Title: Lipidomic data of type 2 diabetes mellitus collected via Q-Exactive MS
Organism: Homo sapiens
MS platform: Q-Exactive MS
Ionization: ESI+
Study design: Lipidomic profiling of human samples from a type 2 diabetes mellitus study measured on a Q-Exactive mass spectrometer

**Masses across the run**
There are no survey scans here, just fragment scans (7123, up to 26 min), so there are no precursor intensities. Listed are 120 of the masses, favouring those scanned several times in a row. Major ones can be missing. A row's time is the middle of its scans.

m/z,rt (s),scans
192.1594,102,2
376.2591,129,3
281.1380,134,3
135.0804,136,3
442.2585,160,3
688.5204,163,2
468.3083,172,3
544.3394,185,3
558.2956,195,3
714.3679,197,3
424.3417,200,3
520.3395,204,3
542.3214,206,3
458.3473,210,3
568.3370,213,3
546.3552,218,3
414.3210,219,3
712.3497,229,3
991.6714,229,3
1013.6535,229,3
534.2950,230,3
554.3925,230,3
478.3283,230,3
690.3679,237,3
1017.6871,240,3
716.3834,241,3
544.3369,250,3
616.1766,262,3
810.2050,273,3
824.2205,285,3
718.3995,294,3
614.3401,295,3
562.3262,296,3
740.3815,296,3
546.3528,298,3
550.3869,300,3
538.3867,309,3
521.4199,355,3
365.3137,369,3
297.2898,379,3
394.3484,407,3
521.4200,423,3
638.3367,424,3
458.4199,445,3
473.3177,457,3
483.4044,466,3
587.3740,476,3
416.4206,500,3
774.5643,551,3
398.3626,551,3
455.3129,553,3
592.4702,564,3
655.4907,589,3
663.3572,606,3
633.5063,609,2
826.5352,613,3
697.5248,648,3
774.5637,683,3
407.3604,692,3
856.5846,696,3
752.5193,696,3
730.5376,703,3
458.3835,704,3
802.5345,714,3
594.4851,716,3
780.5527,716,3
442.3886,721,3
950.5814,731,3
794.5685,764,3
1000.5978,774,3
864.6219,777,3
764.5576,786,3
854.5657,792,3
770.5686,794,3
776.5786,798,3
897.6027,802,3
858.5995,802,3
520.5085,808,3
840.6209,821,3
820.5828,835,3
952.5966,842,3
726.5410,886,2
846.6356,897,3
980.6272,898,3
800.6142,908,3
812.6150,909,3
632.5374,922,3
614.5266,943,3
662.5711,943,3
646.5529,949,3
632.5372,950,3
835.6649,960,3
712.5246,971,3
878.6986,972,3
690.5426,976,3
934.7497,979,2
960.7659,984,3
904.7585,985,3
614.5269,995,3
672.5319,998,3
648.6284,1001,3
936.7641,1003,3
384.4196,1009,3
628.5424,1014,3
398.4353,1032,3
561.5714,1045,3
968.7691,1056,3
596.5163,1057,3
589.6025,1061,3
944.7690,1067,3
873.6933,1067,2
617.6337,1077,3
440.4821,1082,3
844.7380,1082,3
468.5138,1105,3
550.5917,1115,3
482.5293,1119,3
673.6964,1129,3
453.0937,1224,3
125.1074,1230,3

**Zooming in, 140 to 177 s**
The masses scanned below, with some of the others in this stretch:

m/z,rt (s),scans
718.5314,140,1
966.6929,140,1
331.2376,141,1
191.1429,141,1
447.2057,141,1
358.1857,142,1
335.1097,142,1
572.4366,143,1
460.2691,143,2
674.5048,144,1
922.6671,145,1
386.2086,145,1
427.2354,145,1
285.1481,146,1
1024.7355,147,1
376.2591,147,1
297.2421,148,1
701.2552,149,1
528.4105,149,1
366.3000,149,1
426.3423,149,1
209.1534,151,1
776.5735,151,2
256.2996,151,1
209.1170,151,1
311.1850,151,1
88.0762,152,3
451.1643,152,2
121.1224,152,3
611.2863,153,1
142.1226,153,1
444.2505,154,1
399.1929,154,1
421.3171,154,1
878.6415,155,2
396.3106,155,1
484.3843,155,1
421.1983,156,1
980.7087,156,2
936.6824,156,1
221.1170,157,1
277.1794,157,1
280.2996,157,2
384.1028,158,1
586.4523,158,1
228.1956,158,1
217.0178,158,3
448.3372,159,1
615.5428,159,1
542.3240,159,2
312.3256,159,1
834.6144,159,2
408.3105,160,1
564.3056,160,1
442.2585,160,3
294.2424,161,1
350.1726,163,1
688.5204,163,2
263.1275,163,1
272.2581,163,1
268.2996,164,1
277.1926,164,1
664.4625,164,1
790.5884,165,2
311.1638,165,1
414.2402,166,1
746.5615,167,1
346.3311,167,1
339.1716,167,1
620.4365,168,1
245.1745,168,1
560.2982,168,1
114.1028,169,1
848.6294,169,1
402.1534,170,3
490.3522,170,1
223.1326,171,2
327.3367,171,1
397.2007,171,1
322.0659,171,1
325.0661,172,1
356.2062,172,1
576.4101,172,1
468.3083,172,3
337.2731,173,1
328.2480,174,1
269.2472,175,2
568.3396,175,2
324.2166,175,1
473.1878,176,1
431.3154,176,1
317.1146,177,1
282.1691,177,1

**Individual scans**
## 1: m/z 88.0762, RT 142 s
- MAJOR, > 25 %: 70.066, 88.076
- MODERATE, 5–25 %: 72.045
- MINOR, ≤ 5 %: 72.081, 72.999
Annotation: C4H10NO+; most likely C4H9NO as [M+H]+. No structure assigned. Estimated probability 0.83.
Peaks:
70.066 C4H8N+
72.045 C3H6NO+
88.076 C4H10NO+ precursor

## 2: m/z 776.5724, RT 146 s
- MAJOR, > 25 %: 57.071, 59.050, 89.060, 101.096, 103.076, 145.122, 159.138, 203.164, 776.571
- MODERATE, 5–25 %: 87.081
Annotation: C38H82NO14+; most likely C38H78O14 as [M+NH4]+. No structure assigned. Estimated probability 0.79.
Peaks:
57.071 C4H9+
59.050 C3H7O+
87.081 C5H11O+
89.060 C4H9O2+
101.096 C6H13O+
103.076 C5H11O2+
145.122 C8H17O2+
159.138 C9H19O2+
203.164 C11H23O3+
776.571 C38H82NO14+ precursor

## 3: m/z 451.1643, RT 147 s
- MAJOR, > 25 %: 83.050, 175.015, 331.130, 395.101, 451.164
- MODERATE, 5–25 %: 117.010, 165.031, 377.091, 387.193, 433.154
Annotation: Tentative composition C19H33O8P2+. Estimated probability 0.61.
Peaks:
83.050 C5H7O+
165.031 C5H10O4P+
175.015 C6H8O4P+
433.154 C19H31O7P2+
451.164 C19H33O8P2+ precursor

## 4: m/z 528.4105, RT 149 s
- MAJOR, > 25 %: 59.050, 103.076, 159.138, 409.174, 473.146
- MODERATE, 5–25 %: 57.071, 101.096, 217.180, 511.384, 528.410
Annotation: C26H58NO9+; most likely C26H54O9 as [M+NH4]+. No structure assigned. Estimated probability 0.91. Likely class: Organooxygen compounds.
Peaks:
57.071 C4H9+
59.050 C3H7O+
101.096 C6H13O+
103.076 C5H11O2+
159.138 C9H19O2+
217.180 C12H25O3+
511.384 C26H55O9+
528.410 C26H58NO9+ precursor

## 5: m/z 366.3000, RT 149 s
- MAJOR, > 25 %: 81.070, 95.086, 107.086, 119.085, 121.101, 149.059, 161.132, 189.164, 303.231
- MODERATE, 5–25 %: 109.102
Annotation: Composition C22H40NO3+; not identified further. Estimated probability 0.99.
Peaks:
81.070 C6H9+
95.086 C7H11+
107.086 C8H11+
109.102 C8H13+
119.085 C9H11+
121.101 C9H13+
149.059 C9H9O2+
189.164 C14H21+

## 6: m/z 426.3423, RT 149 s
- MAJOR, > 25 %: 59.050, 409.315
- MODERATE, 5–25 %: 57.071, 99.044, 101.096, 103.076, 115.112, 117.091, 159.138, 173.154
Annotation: C21H48NO7+; most likely C21H44O7 as [M+NH4]+. No structure assigned. Estimated probability 0.85. Likely class: Organooxygen compounds.
Peaks:
57.071 C4H9+
59.050 C3H7O+
99.044 C5H7O2+
101.096 C6H13O+
103.076 C5H11O2+
115.112 C7H15O+
117.091 C6H13O2+
159.138 C9H19O2+
173.154 C10H21O2+

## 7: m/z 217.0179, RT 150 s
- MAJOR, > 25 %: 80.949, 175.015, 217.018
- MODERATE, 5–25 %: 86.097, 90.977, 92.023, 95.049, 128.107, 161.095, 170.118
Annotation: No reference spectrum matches. No confident formula. Small ions: 95.049 C6H7O+.

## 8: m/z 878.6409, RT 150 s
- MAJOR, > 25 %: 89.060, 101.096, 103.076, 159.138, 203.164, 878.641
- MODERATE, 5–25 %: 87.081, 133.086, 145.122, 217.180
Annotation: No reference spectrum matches. No confident formula. Small ions: 133.086 C6H13O3+, 103.076 C5H11O2+, 101.096 C6H13O+, 89.060 C4H9O2+, 87.081 C5H11O+. Often a marker: 133.086 (polyethylene glycol unit), 89.060 (polyethylene glycol unit); isomers are possible.

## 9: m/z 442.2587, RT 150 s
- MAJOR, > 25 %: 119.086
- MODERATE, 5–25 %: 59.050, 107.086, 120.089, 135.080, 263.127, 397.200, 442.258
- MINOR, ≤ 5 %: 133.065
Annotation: Tentative composition C26H36NO5+. This ion alone may not settle the call. Estimated probability 0.79.
Peaks:
59.050 C3H7O+
107.086 C8H11+
119.086 C9H11+
133.065 C9H9O+
135.080 C9H11O+
442.258 C26H36NO5+ precursor

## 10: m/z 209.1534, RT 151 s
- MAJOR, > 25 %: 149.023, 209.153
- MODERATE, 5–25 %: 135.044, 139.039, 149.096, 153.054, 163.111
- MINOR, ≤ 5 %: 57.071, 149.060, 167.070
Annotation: Composition C13H21O2+; not identified further. This ion alone may not settle the call.

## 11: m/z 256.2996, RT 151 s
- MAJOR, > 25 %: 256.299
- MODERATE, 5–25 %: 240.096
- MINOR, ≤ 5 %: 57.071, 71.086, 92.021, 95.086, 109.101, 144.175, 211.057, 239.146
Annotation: Tentative composition C17H38N+.

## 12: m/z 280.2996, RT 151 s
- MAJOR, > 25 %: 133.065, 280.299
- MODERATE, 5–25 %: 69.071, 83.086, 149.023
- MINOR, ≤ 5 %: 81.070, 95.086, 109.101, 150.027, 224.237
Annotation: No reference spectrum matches. No confident formula. Small ions: 109.101 C8H13+, 95.086 C7H11+, 83.086 C6H11+, 81.070 C6H9+, 69.071 C5H9+.

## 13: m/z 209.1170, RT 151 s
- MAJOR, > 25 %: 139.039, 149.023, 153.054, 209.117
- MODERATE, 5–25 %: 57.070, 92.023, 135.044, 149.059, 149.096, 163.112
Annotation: Composition C12H17O3+; not identified further. Estimated probability 1.00.
Peaks:
57.070 C4H9+
135.044 C8H7O2+
139.039 C7H7O3+
149.059 C9H9O2+
149.096 C10H13O+
153.054 C8H9O3+
163.112 C11H15O+
209.117 C12H17O3+ precursor

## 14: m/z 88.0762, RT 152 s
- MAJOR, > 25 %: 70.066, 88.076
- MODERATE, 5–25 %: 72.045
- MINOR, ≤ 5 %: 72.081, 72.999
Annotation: C4H10NO+; most likely C4H9NO as [M+H]+. No structure assigned. Estimated probability 0.83.
Peaks:
70.066 C4H8N+
72.045 C3H6NO+
88.076 C4H10NO+ precursor

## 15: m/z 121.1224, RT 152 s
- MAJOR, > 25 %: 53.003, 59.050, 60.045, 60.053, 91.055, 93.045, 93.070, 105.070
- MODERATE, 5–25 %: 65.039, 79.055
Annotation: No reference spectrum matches. No confident formula.

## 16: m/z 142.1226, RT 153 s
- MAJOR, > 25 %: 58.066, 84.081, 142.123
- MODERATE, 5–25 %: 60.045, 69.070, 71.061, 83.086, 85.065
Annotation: C8H16NO+; most likely C8H15NO as [M+H]+. No structure assigned. Estimated probability 0.71.
Peaks:
58.066 C3H8N+
60.045 C2H6NO+
69.070 C5H9+
83.086 C6H11+
84.081 C5H10N+
85.065 C5H9O+
142.123 C8H16NO+ precursor

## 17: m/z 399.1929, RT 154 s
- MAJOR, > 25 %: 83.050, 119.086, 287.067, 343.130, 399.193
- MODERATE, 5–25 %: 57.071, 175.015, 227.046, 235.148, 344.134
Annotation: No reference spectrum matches. No confident formula. Small ions: 119.086 C9H11+, 83.050 C5H7O+.

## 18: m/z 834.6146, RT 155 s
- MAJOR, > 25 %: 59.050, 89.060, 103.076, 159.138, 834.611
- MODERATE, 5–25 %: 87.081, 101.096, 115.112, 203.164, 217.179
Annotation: C41H88NO15+; most likely C41H84O15 as [M+NH4]+. No structure assigned. Estimated probability 0.78.
Peaks:
59.050 C3H7O+
87.081 C5H11O+
89.060 C4H9O2+
101.096 C6H13O+
103.076 C5H11O2+
115.112 C7H15O+
159.138 C9H19O2+
203.164 C11H23O3+
834.611 C41H88NO15+ precursor

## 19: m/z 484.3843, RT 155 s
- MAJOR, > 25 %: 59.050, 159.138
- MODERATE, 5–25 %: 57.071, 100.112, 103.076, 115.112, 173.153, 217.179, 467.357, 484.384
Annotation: Tentative composition C24H54NO8+. Estimated probability 0.52.
Peaks:
57.071 C4H9+
59.050 C3H7O+
103.076 C5H11O2+
115.112 C7H15O+
159.138 C9H19O2+
173.153 C10H21O2+
484.384 C24H54NO8+ precursor

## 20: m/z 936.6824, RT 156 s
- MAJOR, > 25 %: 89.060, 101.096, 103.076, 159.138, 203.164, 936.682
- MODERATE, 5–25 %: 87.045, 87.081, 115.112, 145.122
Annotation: Tentative composition C46H98NO17+. The call may need more than this one scan. Estimated probability 0.52.
Peaks:
87.045 C4H7O2+
87.081 C5H11O+
89.060 C4H9O2+
101.096 C6H13O+
103.076 C5H11O2+
115.112 C7H15O+
145.122 C8H17O2+
159.138 C9H19O2+
203.164 C11H23O3+
936.682 C46H98NO17+ precursor

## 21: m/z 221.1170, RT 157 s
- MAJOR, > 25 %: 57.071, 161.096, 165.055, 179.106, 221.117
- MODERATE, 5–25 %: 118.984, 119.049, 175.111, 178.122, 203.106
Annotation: C13H17O3+; most likely C13H16O3 as [M+H]+. No structure assigned. Estimated probability 0.73.
Peaks:
57.071 C4H9+
119.049 C8H7O+
161.096 C11H13O+
165.055 C9H9O3+
179.106 C11H15O2+
203.106 C13H15O2+
221.117 C13H17O3+ precursor

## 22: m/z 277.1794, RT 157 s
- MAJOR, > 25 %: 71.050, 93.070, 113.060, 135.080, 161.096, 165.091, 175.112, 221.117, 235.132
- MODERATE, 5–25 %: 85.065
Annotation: C17H25O3+; most likely C17H24O3 as [M+H]+. No structure assigned. Estimated probability 0.78.
Peaks:
71.050 C4H7O+
85.065 C5H9O+
93.070 C7H9+
113.060 C6H9O2+
135.080 C9H11O+
161.096 C11H13O+
165.091 C10H13O2+
175.112 C12H15O+
221.117 C13H17O3+

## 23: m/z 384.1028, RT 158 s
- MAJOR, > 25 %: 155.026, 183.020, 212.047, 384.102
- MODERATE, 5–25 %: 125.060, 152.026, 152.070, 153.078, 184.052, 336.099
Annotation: C18H23ClNO4S+; most likely C18H22ClNO4S as [M+H]+. No structure assigned. Estimated probability 0.87. Likely class: Carboxylic acids and derivatives.
Peaks:
125.060 C7H9O2+
152.026 C8H7ClN+
152.070 C8H10NO2+
153.078 C8H11NO2+•
155.026 C8H8ClO+
183.020 C9H8ClO2+
184.052 C9H11ClNO+
212.047 C10H11ClNO2+
384.102 C18H23ClNO4S+ precursor

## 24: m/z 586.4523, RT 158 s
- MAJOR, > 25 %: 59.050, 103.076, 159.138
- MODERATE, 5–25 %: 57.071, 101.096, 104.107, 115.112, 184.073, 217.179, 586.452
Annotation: C29H64NO10+; most likely C29H60O10 as [M+NH4]+. No structure assigned. Estimated probability 0.78. Likely class: Organooxygen compounds.
Peaks:
57.071 C4H9+
59.050 C3H7O+
101.096 C6H13O+
103.076 C5H11O2+
115.112 C7H15O+
159.138 C9H19O2+
586.452 C29H64NO10+ precursor

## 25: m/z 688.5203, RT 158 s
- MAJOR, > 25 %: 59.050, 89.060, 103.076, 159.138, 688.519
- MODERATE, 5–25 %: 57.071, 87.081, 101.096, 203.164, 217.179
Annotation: C34H74NO12+; most likely C34H70O12 as [M+NH4]+. No structure assigned. Estimated probability 0.88. Likely class: Organooxygen compounds.
Peaks:
57.071 C4H9+
59.050 C3H7O+
87.081 C5H11O+
89.060 C4H9O2+
101.096 C6H13O+
103.076 C5H11O2+
159.138 C9H19O2+
203.164 C11H23O3+
217.179 C12H25O3+
688.519 C34H74NO12+ precursor

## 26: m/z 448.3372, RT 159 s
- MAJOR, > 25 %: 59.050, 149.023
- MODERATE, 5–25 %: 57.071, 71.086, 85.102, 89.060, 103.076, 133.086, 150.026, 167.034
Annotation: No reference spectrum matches. No confident formula. Small ions: 149.023 C8H5O3+, 103.076 C5H11O2+, 89.060 C4H9O2+, 85.102 C6H13+, 71.086 C5H11+. Often a marker: 149.023 (phthalate), 89.060 (polyethylene glycol unit); isomers are possible.

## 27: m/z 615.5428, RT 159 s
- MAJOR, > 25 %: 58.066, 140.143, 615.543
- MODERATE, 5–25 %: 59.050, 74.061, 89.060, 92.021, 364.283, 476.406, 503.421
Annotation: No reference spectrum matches. No confident formula. Small ions: 140.143 C9H18N+, 89.060 C4H9O2+, 74.061 C3H8NO+. Often a marker: 89.060 (polyethylene glycol unit); isomers are possible.

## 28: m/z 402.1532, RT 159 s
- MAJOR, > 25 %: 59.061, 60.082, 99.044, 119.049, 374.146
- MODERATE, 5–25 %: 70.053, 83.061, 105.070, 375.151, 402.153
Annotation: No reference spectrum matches. No confident formula. Small ions: 105.070 C8H9+, 99.044 C5H7O2+, 83.061 C4H7N2+.

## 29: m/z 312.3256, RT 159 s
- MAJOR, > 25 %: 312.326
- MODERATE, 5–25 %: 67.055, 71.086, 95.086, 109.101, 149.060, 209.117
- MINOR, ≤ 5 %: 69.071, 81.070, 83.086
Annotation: Tentative composition C20H42NO+. The call may need more than this one scan. Estimated probability 0.76.
Chance of each structure for C20H41NO [M+H]+:
Icosanamide, CCCCCCCCCCCCCCCCCCCC(N)=O: 0.25
other: 0.75
Peaks:
67.055 C5H7+
69.071 C5H9+
71.086 C5H11+
81.070 C6H9+
83.086 C6H11+
95.086 C7H11+
109.101 C8H13+
312.326 C20H42NO+ precursor

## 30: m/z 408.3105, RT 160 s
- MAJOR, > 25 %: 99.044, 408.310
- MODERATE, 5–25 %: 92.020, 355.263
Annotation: [M+NH4]+ of C24H38O4; a weak lead is CC(CCC(=O)O)C1CCC2C3CC(=O)C4CC(O)CCC4(C)C3CCC12C or something close to it. Estimated probability 0.64. Likely class: Steroids and steroid derivatives.
Peaks:
99.044 C5H7O2+
408.310 C24H42NO4+ precursor

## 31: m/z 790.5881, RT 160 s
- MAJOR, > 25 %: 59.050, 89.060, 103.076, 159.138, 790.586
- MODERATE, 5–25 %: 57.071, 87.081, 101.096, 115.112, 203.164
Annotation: C39H84NO14+; most likely C39H80O14 as [M+NH4]+. No structure assigned. Estimated probability 0.79. Likely class: Organooxygen compounds.
Peaks:
57.071 C4H9+
59.050 C3H7O+
87.081 C5H11O+
89.060 C4H9O2+
101.096 C6H13O+
103.076 C5H11O2+
115.112 C7H15O+
159.138 C9H19O2+
203.164 C11H23O3+
790.586 C39H84NO14+ precursor

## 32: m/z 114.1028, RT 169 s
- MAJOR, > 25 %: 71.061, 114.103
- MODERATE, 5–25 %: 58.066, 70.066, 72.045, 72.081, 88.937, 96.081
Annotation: C5H12N3+; most likely C5H11N3 as [M+H]+. No structure assigned. Estimated probability 0.73.
Peaks:
58.066 C3H8N+
70.066 C4H8N+
71.061 C3H7N2+
72.081 C4H10N+
114.103 C5H12N3+ precursor

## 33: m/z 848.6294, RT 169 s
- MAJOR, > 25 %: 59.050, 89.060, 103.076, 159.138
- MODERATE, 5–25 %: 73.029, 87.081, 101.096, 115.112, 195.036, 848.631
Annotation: C42H90NO15+; most likely C42H86O15 as [M+NH4]+. No structure assigned. Estimated probability 0.78. Likely class: Organooxygen compounds.
Peaks:
59.050 C3H7O+
73.029 C3H5O2+
87.081 C5H11O+
89.060 C4H9O2+
101.096 C6H13O+
103.076 C5H11O2+
115.112 C7H15O+
159.138 C9H19O2+
848.631 C42H90NO15+ precursor

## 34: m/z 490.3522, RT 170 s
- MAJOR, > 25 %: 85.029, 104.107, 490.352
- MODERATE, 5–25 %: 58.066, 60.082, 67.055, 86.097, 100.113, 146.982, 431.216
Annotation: Tentative composition C29H48NO5+. Estimated probability 0.69.
Peaks:
58.066 C3H8N+
60.082 C3H10N+
67.055 C5H7+
85.029 C4H5O2+
86.097 C5H12N+
100.113 C6H14N+
104.107 C5H14NO+
490.352 C29H48NO5+ precursor

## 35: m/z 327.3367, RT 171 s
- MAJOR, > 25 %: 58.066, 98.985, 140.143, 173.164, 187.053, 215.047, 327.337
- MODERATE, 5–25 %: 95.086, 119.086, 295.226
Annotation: Tentative composition C20H43N2O+. The call may need more than this one scan. Estimated probability 0.61.
Peaks:
58.066 C3H8N+
95.086 C7H11+
119.086 C9H11+
140.143 C9H18N+
173.164 C9H21N2O+
327.337 C20H43N2O+ precursor

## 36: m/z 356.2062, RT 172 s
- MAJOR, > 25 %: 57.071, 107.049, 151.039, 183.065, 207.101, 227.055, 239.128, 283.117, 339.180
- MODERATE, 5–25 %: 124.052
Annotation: C18H30NO6+; most likely C18H26O6 as [M+NH4]+. No structure assigned. Estimated probability 0.96. Likely class: Benzene and substituted derivatives.
Peaks:
57.071 C4H9+
107.049 C7H7O+
124.052 C7H8O2+•
151.039 C8H7O3+
183.065 C9H11O4+
207.101 C12H15O3+
227.055 C10H11O6+
239.128 C13H19O4+

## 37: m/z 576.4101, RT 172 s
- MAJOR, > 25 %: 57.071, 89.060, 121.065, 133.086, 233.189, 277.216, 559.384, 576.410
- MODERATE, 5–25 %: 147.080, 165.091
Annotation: [M+NH4]+ of C30H54O9; best candidate, uncertain: Anapoe-X-114, CC(C)(C)CC(C)(C)c1ccc(OCCOCCOCCOCCOCCOCCOCCOCCO)cc1. Estimated probability 0.54.
Chance of each structure for C30H54O9 [M+NH4]+:
Anapoe-X-114, CC(C)(C)CC(C)(C)c1ccc(OCCOCCOCCOCCOCCOCCOCCOCCO)cc1: 0.54
CCCCCCCCc1ccc(OCCOCCOCCOCCOCCOCCOCCOCCO)cc1: 0.11
other: 0.35
Peaks:
57.071 C4H9+
89.060 C4H9O2+
121.065 C8H9O+
133.086 C6H13O3+
147.080 C10H11O+
165.091 C10H13O2+
559.384 C30H55O9+
576.410 C30H58NO9+ precursor

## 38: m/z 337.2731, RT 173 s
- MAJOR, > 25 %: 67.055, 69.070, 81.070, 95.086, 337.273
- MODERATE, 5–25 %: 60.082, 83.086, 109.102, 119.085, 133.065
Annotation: Probably MG 18:2, C21H38O4, as [M+H-H2O]+. Estimated probability 0.89.
Peaks:
67.055 C5H7+
69.070 C5H9+
81.070 C6H9+
83.086 C6H11+
95.086 C7H11+
109.102 C8H13+
119.085 C9H11+
133.065 C9H9O+
337.273 C21H37O3+ precursor

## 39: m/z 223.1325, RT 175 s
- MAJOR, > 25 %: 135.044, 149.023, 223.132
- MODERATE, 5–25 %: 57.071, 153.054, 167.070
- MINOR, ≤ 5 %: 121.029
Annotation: C13H19O3+; most likely C13H18O3 as [M+H]+. No structure assigned.

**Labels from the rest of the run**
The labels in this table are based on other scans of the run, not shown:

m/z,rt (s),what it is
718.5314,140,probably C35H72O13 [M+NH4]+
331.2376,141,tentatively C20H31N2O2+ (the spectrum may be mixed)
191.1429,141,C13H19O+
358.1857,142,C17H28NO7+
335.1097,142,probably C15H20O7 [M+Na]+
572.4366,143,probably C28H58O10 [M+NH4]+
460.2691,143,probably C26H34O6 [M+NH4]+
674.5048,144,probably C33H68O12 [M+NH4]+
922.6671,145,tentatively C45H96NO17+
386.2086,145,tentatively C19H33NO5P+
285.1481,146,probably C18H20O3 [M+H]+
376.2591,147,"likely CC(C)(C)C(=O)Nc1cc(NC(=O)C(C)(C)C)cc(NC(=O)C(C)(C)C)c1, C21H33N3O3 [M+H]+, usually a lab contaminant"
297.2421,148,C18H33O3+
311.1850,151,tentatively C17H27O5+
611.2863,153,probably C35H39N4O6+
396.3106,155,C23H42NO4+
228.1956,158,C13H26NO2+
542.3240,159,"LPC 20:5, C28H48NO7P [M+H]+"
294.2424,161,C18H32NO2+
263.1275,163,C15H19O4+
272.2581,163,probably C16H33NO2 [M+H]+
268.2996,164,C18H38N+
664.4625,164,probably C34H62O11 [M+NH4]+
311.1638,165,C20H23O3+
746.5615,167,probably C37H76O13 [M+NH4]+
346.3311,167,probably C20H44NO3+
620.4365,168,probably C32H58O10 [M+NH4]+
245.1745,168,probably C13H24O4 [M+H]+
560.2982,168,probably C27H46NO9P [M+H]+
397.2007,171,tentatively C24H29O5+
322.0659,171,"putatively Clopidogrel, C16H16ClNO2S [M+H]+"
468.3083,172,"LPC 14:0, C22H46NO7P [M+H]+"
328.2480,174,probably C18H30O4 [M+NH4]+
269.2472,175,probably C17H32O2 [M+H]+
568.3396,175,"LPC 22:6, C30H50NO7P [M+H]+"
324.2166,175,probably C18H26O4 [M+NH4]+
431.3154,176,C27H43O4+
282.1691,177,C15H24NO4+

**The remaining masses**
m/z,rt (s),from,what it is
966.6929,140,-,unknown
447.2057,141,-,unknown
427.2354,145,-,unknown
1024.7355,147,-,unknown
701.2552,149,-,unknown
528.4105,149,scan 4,probably C26H54O9 [M+NH4]+
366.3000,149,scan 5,C22H40NO3+
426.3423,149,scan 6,probably C21H44O7 [M+NH4]+
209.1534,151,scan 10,probably C13H21O2+
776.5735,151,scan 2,probably C38H78O14 [M+NH4]+
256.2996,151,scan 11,tentatively C17H38N+
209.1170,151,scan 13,C12H17O3+
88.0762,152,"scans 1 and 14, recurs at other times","probably C4H9NO [M+H]+ (perhaps background, or a peak's tail)"
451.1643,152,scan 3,tentatively C19H33O8P2+
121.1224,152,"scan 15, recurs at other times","unknown (perhaps background, or a peak's tail)"
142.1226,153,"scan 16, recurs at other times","probably C8H15NO [M+H]+ (perhaps background, or a peak's tail)"
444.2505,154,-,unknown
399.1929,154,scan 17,unknown
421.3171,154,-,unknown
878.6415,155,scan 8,unknown
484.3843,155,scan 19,tentatively C24H54NO8+
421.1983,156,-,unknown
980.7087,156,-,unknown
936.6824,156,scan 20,tentatively C46H98NO17+
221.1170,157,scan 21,probably C13H16O3 [M+H]+
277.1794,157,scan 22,probably C17H24O3 [M+H]+
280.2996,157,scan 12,unknown
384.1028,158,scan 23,probably C18H22ClNO4S [M+H]+
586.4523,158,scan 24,probably C29H60O10 [M+NH4]+
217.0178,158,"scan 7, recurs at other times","unknown (perhaps background, or a peak's tail)"
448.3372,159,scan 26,unknown
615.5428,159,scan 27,unknown
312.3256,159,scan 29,tentatively C20H42NO+
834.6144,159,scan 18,probably C41H84O15 [M+NH4]+
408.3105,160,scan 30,"tentatively CC(CCC(=O)O)C1CCC2C3CC(=O)C4CC(O)CCC4(C)C3CCC12C or an isomer, C24H38O4 [M+NH4]+"
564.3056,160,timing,probably [M+Na]+ of the molecule that gives 542.3240 (LPC 20:5)
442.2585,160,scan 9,tentatively C26H36NO5+
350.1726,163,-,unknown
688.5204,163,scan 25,probably C34H70O12 [M+NH4]+
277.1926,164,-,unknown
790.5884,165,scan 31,probably C39H80O14 [M+NH4]+
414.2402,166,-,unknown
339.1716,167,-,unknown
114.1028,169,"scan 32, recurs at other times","probably C5H11N3 [M+H]+ (perhaps background, or a peak's tail)"
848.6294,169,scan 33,probably C42H86O15 [M+NH4]+
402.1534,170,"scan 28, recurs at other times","unknown (perhaps background, or a peak's tail)"
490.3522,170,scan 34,tentatively C29H48NO5+
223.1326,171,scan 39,probably C13H18O3 [M+H]+
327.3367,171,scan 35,tentatively C20H43N2O+
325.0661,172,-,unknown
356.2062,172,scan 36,probably C18H26O6 [M+NH4]+
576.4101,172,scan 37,"tentatively Anapoe-X-114, C30H54O9 [M+NH4]+, usually a lab contaminant"
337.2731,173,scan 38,"likely MG 18:2, C21H38O4 [M+H-H2O]+"
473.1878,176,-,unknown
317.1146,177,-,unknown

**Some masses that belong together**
- At 159 s, 2 masses probably come from one molecule, LPC 20:5 (C28H48NO7P): 542.3240 [M+H]+ and 564.3056 [M+Na]+.